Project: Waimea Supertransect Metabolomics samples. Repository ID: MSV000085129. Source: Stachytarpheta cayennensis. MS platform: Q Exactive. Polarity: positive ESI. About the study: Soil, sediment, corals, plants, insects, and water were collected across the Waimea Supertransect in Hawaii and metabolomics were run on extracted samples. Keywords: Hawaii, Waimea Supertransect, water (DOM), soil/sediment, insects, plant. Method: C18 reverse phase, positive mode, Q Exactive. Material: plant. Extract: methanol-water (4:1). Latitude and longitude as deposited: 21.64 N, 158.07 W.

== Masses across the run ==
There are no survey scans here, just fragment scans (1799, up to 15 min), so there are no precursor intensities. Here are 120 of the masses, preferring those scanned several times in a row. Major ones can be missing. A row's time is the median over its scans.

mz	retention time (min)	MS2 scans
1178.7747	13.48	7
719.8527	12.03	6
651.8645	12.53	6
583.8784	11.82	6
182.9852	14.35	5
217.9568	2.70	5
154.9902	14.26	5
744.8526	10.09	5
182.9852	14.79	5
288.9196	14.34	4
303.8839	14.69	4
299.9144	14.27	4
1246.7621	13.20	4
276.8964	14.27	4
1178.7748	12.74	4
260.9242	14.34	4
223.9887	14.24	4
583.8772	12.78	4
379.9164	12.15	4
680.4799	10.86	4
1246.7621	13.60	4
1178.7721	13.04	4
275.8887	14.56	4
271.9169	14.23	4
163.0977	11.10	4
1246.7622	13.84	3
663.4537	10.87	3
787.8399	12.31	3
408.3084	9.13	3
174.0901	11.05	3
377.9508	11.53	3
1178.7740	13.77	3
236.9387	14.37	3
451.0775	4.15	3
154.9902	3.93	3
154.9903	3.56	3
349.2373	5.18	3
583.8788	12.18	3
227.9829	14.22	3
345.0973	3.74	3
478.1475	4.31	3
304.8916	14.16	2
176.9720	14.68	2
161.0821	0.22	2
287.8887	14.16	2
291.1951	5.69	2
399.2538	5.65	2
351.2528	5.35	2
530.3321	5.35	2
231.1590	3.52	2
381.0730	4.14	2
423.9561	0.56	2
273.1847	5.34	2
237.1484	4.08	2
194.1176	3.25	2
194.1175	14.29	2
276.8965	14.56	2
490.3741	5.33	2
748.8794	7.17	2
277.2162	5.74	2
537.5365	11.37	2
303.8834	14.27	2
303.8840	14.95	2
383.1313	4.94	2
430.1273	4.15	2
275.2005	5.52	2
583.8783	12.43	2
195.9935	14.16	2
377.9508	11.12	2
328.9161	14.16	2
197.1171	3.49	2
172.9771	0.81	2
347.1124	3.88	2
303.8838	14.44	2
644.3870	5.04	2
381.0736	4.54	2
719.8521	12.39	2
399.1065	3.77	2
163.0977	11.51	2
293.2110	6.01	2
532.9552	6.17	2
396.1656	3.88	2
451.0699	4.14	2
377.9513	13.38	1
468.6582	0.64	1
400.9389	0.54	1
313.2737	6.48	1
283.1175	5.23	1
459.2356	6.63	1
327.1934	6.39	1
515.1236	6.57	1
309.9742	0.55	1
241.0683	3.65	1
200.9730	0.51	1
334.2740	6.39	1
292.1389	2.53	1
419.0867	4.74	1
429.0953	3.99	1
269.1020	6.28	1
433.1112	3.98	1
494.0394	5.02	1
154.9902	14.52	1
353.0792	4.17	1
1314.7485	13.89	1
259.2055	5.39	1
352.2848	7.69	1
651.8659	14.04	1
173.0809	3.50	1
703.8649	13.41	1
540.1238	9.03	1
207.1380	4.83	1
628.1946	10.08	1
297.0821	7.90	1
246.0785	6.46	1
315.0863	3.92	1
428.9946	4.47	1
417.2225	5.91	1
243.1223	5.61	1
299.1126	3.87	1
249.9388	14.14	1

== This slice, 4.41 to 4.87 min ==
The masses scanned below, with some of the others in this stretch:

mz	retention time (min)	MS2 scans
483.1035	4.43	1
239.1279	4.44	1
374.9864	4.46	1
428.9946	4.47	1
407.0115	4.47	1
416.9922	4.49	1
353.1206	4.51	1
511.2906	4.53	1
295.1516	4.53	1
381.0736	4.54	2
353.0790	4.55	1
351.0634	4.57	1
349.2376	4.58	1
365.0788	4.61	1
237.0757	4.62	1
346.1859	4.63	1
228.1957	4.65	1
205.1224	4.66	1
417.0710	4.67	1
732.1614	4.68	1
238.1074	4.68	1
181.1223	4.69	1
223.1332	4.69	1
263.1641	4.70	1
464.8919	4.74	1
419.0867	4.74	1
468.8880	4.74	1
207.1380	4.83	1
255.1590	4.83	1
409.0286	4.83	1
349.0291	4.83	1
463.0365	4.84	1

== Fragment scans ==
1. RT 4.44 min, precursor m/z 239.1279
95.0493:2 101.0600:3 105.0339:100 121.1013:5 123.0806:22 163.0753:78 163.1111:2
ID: C13H19O4+; most likely C13H18O4 as [M+H]+. No structure assigned. Likely class: Benzene and substituted derivatives.
Fragment ions: m/z 105.0339 C7H5O+; m/z 121.1013 C9H13+; m/z 123.0806 C8H11O+; m/z 163.0753 C10H11O2+ (loss of C3H8O2)

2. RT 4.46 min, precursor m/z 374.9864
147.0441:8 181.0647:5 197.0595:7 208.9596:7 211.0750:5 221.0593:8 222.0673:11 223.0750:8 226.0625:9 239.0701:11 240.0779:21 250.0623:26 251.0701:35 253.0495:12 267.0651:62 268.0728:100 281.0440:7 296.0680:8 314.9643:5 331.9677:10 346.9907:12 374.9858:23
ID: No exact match. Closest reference: 6-bromo-3-(4-hydroxyphenyl)-4-methylchromen-2-one, Cc1c(-c2ccc(O)cc2)c(=O)oc2ccc(Br)cc12 ([M+H]+ 330.9964), shifted by +43.9898 (+CO2). Likely C17H11BrO5, observed as [M+H]+. Treat the relationship as a lead only.
Fragment ions: m/z 147.0441 C9H7O2+; m/z 181.0647 C13H9O+; m/z 197.0595 C13H9O2+; m/z 208.9596 C9H6BrO+; m/z 211.0750 C14H11O2+; m/z 222.0673 C15H10O2+•; m/z 223.0750 C15H11O2+; m/z 239.0701 C15H11O3+; m/z 240.0779 C15H12O3+•; m/z 250.0623 C16H10O3+•; m/z 251.0701 C16H11O3+; m/z 253.0495 C15H9O4+; m/z 267.0651 C16H11O4+; m/z 268.0728 C16H12O4+•; m/z 281.0440 C16H9O5+ (loss of CH3Br); m/z 331.9677 C15H9BrO4+•; m/z 374.9858 C17H12BrO5+ precursor

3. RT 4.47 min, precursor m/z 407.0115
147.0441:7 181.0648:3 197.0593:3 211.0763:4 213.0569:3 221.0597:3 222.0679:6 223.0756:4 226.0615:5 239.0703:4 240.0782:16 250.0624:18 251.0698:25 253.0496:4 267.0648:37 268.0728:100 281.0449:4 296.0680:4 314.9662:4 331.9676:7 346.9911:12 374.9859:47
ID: Mass differences fit CH4O to 374.9859, C2H4O2 to 346.9911.

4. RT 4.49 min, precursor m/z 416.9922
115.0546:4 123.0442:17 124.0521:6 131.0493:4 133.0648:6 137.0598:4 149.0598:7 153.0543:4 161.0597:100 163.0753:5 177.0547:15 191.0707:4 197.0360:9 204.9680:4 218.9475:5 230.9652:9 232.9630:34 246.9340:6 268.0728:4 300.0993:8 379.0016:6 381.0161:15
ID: Mass differences fit HCl to 381.0161.

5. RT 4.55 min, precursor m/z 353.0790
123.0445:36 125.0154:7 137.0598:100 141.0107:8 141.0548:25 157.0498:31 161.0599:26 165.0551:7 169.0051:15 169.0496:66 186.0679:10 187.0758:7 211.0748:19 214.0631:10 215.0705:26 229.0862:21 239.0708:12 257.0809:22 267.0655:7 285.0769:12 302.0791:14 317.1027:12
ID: Ion formula probably C17H18ClO6+.
Fragment ions: m/z 123.0445 C7H7O2+; m/z 125.0154 C7H6Cl+; m/z 137.0598 C8H9O2+; m/z 141.0107 C7H6ClO+; m/z 141.0548 C7H9O3+; m/z 157.0498 C7H9O4+; m/z 161.0599 C10H9O2+; m/z 165.0551 C9H9O3+; m/z 169.0051 C8H6ClO2+; m/z 169.0496 C8H9O4+; m/z 186.0679 C12H10O2+•; m/z 187.0758 C12H11O2+; m/z 211.0748 C14H11O2+; m/z 215.0705 C13H11O3+; m/z 229.0862 C14H13O3+; m/z 239.0708 C15H11O3+; m/z 257.0809 C15H13O4+ (loss of C2H5ClO2); m/z 267.0655 C16H11O4+; m/z 285.0769 C16H13O5+; m/z 317.1027 C17H17O6+ (loss of HCl)

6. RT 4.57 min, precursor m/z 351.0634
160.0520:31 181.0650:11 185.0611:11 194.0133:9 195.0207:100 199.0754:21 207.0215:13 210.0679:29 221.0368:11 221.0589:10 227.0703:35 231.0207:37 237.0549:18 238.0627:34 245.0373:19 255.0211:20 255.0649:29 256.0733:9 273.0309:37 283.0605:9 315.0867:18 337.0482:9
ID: Ion formula probably C17H16ClO6+.
Fragment ions: m/z 160.0520 C10H8O2+•; m/z 181.0650 C13H9O+; m/z 185.0611 C12H9O2+; m/z 195.0207 C10H8ClO2+; m/z 199.0754 C13H11O2+; m/z 207.0215 C11H8ClO2+; m/z 210.0679 C14H10O2+•; m/z 221.0368 C12H10ClO2+; m/z 227.0703 C14H11O3+; m/z 231.0207 C13H8ClO2+; m/z 237.0549 C15H9O3+; m/z 238.0627 C15H10O3+•; m/z 245.0373 C14H10ClO2+; m/z 255.0211 C15H8ClO2+; m/z 255.0649 C15H11O4+ (loss of C2H5ClO2); m/z 273.0309 C15H10ClO3+ (loss of C2H6O3); m/z 283.0605 C16H11O5+; m/z 315.0867 C17H15O6+ (loss of HCl); m/z 337.0482 C16H14ClO6+ (loss of CH2)

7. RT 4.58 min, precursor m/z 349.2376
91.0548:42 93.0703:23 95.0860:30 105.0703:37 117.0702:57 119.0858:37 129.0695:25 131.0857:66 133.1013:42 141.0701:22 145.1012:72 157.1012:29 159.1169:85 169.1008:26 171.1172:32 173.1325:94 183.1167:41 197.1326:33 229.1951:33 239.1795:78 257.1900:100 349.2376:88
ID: Ion formula C21H33O4+; adduct and structure open.
Fragment ions: m/z 91.0548 C7H7+; m/z 93.0703 C7H9+; m/z 95.0860 C7H11+; m/z 105.0703 C8H9+; m/z 117.0702 C9H9+; m/z 119.0858 C9H11+; m/z 129.0695 C10H9+; m/z 131.0857 C10H11+; m/z 133.1013 C10H13+; m/z 141.0701 C11H9+; m/z 145.1012 C11H13+; m/z 157.1012 C12H13+; m/z 159.1169 C12H15+; m/z 169.1008 C13H13+; m/z 171.1172 C13H15+; m/z 173.1325 C13H17+; m/z 183.1167 C14H15+; m/z 229.1951 C17H25+; m/z 239.1795 C18H23+; m/z 257.1900 C18H25O+ (loss of C3H8O3); m/z 349.2376 C21H33O4+ precursor

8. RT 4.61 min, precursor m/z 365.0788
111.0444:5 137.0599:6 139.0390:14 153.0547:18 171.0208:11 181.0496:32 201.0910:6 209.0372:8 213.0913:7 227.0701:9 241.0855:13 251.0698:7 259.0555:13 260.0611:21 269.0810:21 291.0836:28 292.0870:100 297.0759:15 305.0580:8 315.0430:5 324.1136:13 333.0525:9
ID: Ion formula probably C18H18ClO6+.
Fragment ions: m/z 111.0444 C6H7O2+; m/z 137.0599 C8H9O2+; m/z 139.0390 C7H7O3+; m/z 153.0547 C8H9O3+; m/z 171.0208 C8H8ClO2+; m/z 181.0496 C9H9O4+; m/z 201.0910 C13H13O2+; m/z 209.0372 C11H10ClO2+; m/z 213.0913 C14H13O2+; m/z 227.0701 C14H11O3+; m/z 241.0855 C15H13O3+; m/z 251.0698 C16H11O3+; m/z 260.0611 C15H13ClO2+•; m/z 269.0810 C16H13O4+ (loss of C2H5ClO2); m/z 292.0870 C16H17ClO3+•; m/z 297.0759 C17H13O5+; m/z 305.0580 C16H14ClO4+ (loss of C2H4O2); m/z 315.0430 C17H12ClO4+; m/z 333.0525 C17H14ClO5+ (loss of CH4O)

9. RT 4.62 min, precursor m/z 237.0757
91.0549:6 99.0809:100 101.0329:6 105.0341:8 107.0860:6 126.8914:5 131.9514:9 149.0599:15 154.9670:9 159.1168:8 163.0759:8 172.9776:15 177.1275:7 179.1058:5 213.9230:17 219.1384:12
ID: Tentative formulas, best first: C12H13O5+ 0.80. Top candidate: [M+H]+ of C12H12O5. Under C12H13O5+: fragments: 163.0759 C10H11O2+, 149.0599 C9H9O2+, 107.0860 C8H11+, 105.0341 C7H5O+, 91.0549 C7H7+.

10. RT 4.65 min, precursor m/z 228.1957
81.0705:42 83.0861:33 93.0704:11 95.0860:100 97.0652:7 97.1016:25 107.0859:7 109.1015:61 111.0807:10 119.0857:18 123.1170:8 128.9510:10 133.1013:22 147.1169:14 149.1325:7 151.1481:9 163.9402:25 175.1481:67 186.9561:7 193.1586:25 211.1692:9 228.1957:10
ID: Ion formula C13H26NO2+; adduct and structure open. Likely class: Fatty Acyls.
Fragment ions: m/z 81.0705 C6H9+; m/z 83.0861 C6H11+; m/z 93.0704 C7H9+; m/z 95.0860 C7H11+; m/z 97.0652 C6H9O+; m/z 97.1016 C7H13+; m/z 107.0859 C8H11+; m/z 109.1015 C8H13+; m/z 111.0807 C7H11O+; m/z 119.0857 C9H11+; m/z 123.1170 C9H15+; m/z 133.1013 C10H13+; m/z 147.1169 C11H15+; m/z 149.1325 C11H17+; m/z 151.1481 C11H19+ (loss of C2H7NO2); m/z 175.1481 C13H19+ (loss of 2 H2O + NH3); m/z 193.1586 C13H21O+ (loss of H2O + NH3); m/z 211.1692 C13H23O2+ (loss of NH3); m/z 228.1957 C13H26NO2+ precursor

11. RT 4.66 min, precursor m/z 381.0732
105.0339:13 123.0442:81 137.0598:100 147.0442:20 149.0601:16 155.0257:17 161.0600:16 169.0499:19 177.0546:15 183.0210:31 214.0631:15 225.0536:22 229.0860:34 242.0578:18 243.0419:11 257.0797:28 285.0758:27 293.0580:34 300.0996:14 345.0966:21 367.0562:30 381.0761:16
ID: Mass differences fit HCl to 345.0966. Tentative formulas, best first: C18H18ClO7+ 0.41.

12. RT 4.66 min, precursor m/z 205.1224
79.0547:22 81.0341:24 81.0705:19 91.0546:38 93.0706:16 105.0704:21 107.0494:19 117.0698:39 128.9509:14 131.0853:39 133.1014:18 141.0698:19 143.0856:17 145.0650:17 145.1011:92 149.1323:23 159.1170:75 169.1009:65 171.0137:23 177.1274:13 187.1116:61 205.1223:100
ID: Ion formula C13H17O2+; adduct and structure open.
Fragment ions: m/z 79.0547 C6H7+; m/z 81.0341 C5H5O+; m/z 81.0705 C6H9+; m/z 91.0546 C7H7+; m/z 93.0706 C7H9+; m/z 105.0704 C8H9+; m/z 107.0494 C7H7O+ (loss of C6H10O); m/z 117.0698 C9H9+ (loss of C4H8O2); m/z 131.0853 C10H11+ (loss of C3H6O2); m/z 133.1014 C10H13+ (loss of C3H4O2); m/z 141.0698 C11H9+; m/z 143.0856 C11H11+ (loss of C2H6O2); m/z 145.0650 C10H9O+ (loss of C3H8O); m/z 145.1011 C11H13+ (loss of C2H4O2); m/z 149.1323 C11H17+ (loss of C2O2); m/z 159.1170 C12H15+ (loss of CH2O2); m/z 169.1009 C13H13+ (loss of 2 H2O); m/z 177.1274 C12H17O+ (loss of CO); m/z 187.1116 C13H15O+ (loss of H2O); m/z 205.1223 C13H17O2+ precursor

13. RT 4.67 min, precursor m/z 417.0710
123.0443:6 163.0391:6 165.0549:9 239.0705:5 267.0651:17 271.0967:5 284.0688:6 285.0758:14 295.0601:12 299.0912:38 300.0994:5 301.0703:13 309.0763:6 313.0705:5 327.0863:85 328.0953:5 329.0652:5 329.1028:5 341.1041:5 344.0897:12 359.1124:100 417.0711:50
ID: Tentative formulas, best first: C19H19ClNaO7+ 0.32.

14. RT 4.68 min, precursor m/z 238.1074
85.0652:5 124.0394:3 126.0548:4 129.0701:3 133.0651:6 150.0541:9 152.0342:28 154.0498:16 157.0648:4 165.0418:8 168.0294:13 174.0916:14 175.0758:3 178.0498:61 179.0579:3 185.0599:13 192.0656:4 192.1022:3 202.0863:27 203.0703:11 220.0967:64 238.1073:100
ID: Ion formula C12H16NO4+; adduct and structure open.
Fragment ions: m/z 85.0652 C5H9O+; m/z 124.0394 C6H6NO2+; m/z 126.0548 C6H8NO2+; m/z 129.0701 C10H9+; m/z 133.0651 C9H9O+; m/z 152.0342 C7H6NO3+ (loss of C5H10O); m/z 154.0498 C7H8NO3+ (loss of C5H8O); m/z 157.0648 C11H9O+; m/z 165.0418 C8H7NO3+•; m/z 168.0294 C7H6NO4+ (loss of C5H10); m/z 174.0916 C11H12NO+ (loss of CH2O2 + H2O); m/z 175.0758 C11H11O2+ (loss of CH5NO2); m/z 178.0498 C9H8NO3+ (loss of C3H8O); m/z 185.0599 C12H9O2+ (loss of 2 H2O + NH3); m/z 192.0656 C10H10NO3+ (loss of C2H6O); m/z 192.1022 C11H14NO2+ (loss of CH2O2); m/z 202.0863 C12H12NO2+ (loss of 2 H2O); m/z 203.0703 C12H11O3+ (loss of H2O + NH3); m/z 220.0967 C12H14NO3+ (loss of H2O); m/z 238.1073 C12H16NO4+ precursor

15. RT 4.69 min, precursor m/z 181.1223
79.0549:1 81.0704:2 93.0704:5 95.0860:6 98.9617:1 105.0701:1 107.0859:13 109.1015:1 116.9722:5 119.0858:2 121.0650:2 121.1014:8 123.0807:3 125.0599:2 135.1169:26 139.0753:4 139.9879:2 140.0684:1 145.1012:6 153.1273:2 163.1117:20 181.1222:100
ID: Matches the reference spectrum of Dihydroactinidiolide. Formula C11H16O2, ion [M+H]+, structure CC1(C)CCCC2(C)OC(=O)C=C12. Belongs to Benzofurans.
Fragment ions: m/z 79.0549 C6H7+; m/z 81.0704 C6H9+; m/z 93.0704 C7H9+ (loss of C4H8O2); m/z 95.0860 C7H11+ (loss of C4H6O2); m/z 105.0701 C8H9+ (loss of C3H8O2); m/z 107.0859 C8H11+ (loss of C3H6O2); m/z 109.1015 C8H13+ (loss of C3H4O2); m/z 119.0858 C9H11+ (loss of C2H6O2); m/z 121.0650 C8H9O+ (loss of C3H8O); m/z 121.1014 C9H13+ (loss of C2H4O2); m/z 123.0807 C8H11O+ (loss of C3H6O); m/z 125.0599 C7H9O2+ (loss of C4H8); m/z 135.1169 C10H15+ (loss of CH2O2); m/z 139.0753 C8H11O2+ (loss of C3H6); m/z 145.1012 C11H13+ (loss of 2 H2O); m/z 153.1273 C10H17O+ (loss of CO); m/z 163.1117 C11H15O+ (loss of H2O); m/z 181.1222 C11H17O2+ precursor

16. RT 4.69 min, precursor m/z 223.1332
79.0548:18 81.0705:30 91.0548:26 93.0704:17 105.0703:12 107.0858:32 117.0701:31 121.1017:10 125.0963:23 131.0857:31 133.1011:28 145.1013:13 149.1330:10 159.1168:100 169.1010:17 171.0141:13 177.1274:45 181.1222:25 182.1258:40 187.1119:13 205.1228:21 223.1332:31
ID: Ion formula C13H19O3+; adduct and structure open.
Fragment ions: m/z 79.0548 C6H7+; m/z 81.0705 C6H9+; m/z 91.0548 C7H7+; m/z 93.0704 C7H9+; m/z 105.0703 C8H9+; m/z 107.0858 C8H11+; m/z 117.0701 C9H9+; m/z 121.1017 C9H13+; m/z 125.0963 C8H13O+ (loss of C5H6O2); m/z 131.0857 C10H11+ (loss of C3H8O3); m/z 133.1011 C10H13+ (loss of C3H6O3); m/z 145.1013 C11H13+ (loss of C2H6O3); m/z 149.1330 C11H17+ (loss of C2H2O3); m/z 159.1168 C12H15+ (loss of CH2O2 + H2O); m/z 169.1010 C13H13+ (loss of 3 H2O); m/z 177.1274 C12H17O+ (loss of CH2O2); m/z 181.1222 C11H17O2+ (loss of C2H2O); m/z 187.1119 C13H15O+ (loss of 2 H2O); m/z 205.1228 C13H17O2+ (loss of H2O); m/z 223.1332 C13H19O3+ precursor

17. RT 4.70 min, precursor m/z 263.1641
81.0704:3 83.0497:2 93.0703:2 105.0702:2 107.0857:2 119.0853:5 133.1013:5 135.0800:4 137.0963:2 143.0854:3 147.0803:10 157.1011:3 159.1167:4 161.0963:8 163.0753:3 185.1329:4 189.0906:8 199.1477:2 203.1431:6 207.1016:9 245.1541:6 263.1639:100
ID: Ion formula C16H23O3+; adduct and structure open.
Fragment ions: m/z 81.0704 C6H9+; m/z 83.0497 C5H7O+; m/z 93.0703 C7H9+; m/z 105.0702 C8H9+; m/z 107.0857 C8H11+; m/z 119.0853 C9H11+; m/z 133.1013 C10H13+; m/z 135.0800 C9H11O+; m/z 137.0963 C9H13O+; m/z 143.0854 C11H11+; m/z 147.0803 C10H11O+; m/z 157.1011 C12H13+; m/z 159.1167 C12H15+; m/z 161.0963 C11H13O+; m/z 163.0753 C10H11O2+; m/z 185.1329 C14H17+ (loss of C2H6O3); m/z 189.0906 C12H13O2+ (loss of C4H10O); m/z 199.1477 C15H19+ (loss of CH2O2 + H2O); m/z 203.1431 C14H19O+ (loss of C2H4O2); m/z 207.1016 C12H15O3+ (loss of C4H8); m/z 245.1541 C16H21O2+ (loss of H2O); m/z 263.1639 C16H23O3+ precursor

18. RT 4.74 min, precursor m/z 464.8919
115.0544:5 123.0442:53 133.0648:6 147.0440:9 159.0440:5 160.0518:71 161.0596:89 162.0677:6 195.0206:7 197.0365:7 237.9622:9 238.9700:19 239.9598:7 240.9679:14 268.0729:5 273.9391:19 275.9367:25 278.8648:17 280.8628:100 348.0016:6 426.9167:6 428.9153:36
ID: Mass differences fit HCl to 428.9153.

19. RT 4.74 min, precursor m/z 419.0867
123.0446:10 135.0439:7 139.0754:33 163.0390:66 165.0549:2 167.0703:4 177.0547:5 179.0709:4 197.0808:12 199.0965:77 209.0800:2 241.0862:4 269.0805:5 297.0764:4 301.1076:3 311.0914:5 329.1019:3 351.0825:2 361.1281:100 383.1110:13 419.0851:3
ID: Mass differences fit HCl to 383.1110. Tentative formulas, best first: C19H21ClNaO7+ 0.22.

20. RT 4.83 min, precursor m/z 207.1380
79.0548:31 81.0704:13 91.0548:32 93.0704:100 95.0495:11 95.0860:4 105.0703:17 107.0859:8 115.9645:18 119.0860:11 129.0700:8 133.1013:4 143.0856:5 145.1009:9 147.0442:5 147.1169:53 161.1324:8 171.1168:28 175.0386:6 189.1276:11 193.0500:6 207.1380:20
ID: Ion formula C13H19O2+; adduct and structure open.
Fragment ions: m/z 79.0548 C6H7+; m/z 81.0704 C6H9+; m/z 91.0548 C7H7+; m/z 93.0704 C7H9+; m/z 95.0495 C6H7O+; m/z 95.0860 C7H11+; m/z 105.0703 C8H9+; m/z 107.0859 C8H11+; m/z 119.0860 C9H11+ (loss of C4H8O2); m/z 129.0700 C10H9+; m/z 133.1013 C10H13+ (loss of C3H6O2); m/z 143.0856 C11H11+; m/z 145.1009 C11H13+ (loss of C2H6O2); m/z 147.1169 C11H15+ (loss of C2H4O2); m/z 161.1324 C12H17+ (loss of CH2O2); m/z 171.1168 C13H15+ (loss of 2 H2O); m/z 189.1276 C13H17O+ (loss of H2O); m/z 207.1380 C13H19O2+ precursor

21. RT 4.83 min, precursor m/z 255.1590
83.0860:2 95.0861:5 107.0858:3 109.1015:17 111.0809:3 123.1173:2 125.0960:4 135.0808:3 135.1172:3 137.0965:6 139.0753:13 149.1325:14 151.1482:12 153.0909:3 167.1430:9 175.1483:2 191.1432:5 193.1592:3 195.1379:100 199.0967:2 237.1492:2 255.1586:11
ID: Ion formula C14H23O4+; adduct and structure open.
Fragment ions: m/z 95.0861 C7H11+; m/z 109.1015 C8H13+; m/z 125.0960 C8H13O+; m/z 137.0965 C9H13O+; m/z 139.0753 C8H11O2+; m/z 149.1325 C11H17+; m/z 151.1482 C11H19+; m/z 167.1430 C11H19O+ (loss of C3H4O3); m/z 191.1432 C13H19O+ (loss of CH2O2 + H2O); m/z 195.1379 C12H19O2+ (loss of C2H4O2); m/z 255.1586 C14H23O4+ precursor

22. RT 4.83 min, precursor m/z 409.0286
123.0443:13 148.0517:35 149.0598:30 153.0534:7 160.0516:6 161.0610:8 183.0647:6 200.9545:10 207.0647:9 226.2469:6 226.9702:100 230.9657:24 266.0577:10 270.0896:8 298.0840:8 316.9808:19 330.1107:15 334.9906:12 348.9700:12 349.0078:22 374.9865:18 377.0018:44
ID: Ion formula probably C18H18BrO6+.
Fragment ions: m/z 123.0443 C7H7O2+; m/z 148.0517 C9H8O2+•; m/z 149.0598 C9H9O2+; m/z 161.0610 C10H9O2+; m/z 183.0647 C9H11O4+; m/z 200.9545 C7H6BrO2+; m/z 207.0647 C11H11O4+; m/z 226.9702 C9H8BrO2+; m/z 230.9657 C8H8BrO3+; m/z 266.0577 C16H10O4+•; m/z 316.9808 C15H10BrO3+ (loss of C3H8O3); m/z 330.1107 C18H18O6+•; m/z 349.0078 C16H14BrO4+ (loss of C2H4O2); m/z 374.9865 C17H12BrO5+; m/z 377.0018 C17H14BrO5+ (loss of CH4O)

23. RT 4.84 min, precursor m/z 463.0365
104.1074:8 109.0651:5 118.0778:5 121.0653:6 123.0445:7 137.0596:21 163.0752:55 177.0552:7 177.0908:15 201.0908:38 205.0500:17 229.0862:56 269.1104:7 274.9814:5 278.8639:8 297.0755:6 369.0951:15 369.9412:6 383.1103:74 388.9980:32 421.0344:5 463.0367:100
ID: Unknown.

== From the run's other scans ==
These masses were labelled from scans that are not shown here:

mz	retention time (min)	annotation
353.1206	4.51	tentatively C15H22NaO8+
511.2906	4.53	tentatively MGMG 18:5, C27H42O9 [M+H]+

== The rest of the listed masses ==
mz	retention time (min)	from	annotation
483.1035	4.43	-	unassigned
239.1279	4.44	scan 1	probably C13H18O4 [M+H]+
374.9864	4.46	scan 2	probably C17H11BrO5 [M+H]+
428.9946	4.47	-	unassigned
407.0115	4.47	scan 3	unassigned
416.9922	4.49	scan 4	unassigned
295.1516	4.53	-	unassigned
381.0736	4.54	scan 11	unassigned
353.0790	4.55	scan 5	tentatively C17H18ClO6+
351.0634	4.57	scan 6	tentatively C17H16ClO6+
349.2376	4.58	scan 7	C21H33O4+
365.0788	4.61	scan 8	tentatively C18H18ClO6+
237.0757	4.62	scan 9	unassigned
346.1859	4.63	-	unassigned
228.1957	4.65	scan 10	C13H26NO2+
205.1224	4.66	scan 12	C13H17O2+
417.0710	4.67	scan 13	unassigned
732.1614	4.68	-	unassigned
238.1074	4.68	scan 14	C12H16NO4+
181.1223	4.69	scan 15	putatively Dihydroactinidiolide, C11H16O2 [M+H]+
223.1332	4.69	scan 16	C13H19O3+
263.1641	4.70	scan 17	C16H23O3+
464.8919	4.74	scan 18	unassigned
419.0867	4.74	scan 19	unassigned
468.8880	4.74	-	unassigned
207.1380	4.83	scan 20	C13H19O2+
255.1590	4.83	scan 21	C14H23O4+
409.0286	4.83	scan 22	tentatively C18H18BrO6+
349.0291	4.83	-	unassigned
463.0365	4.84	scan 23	unassigned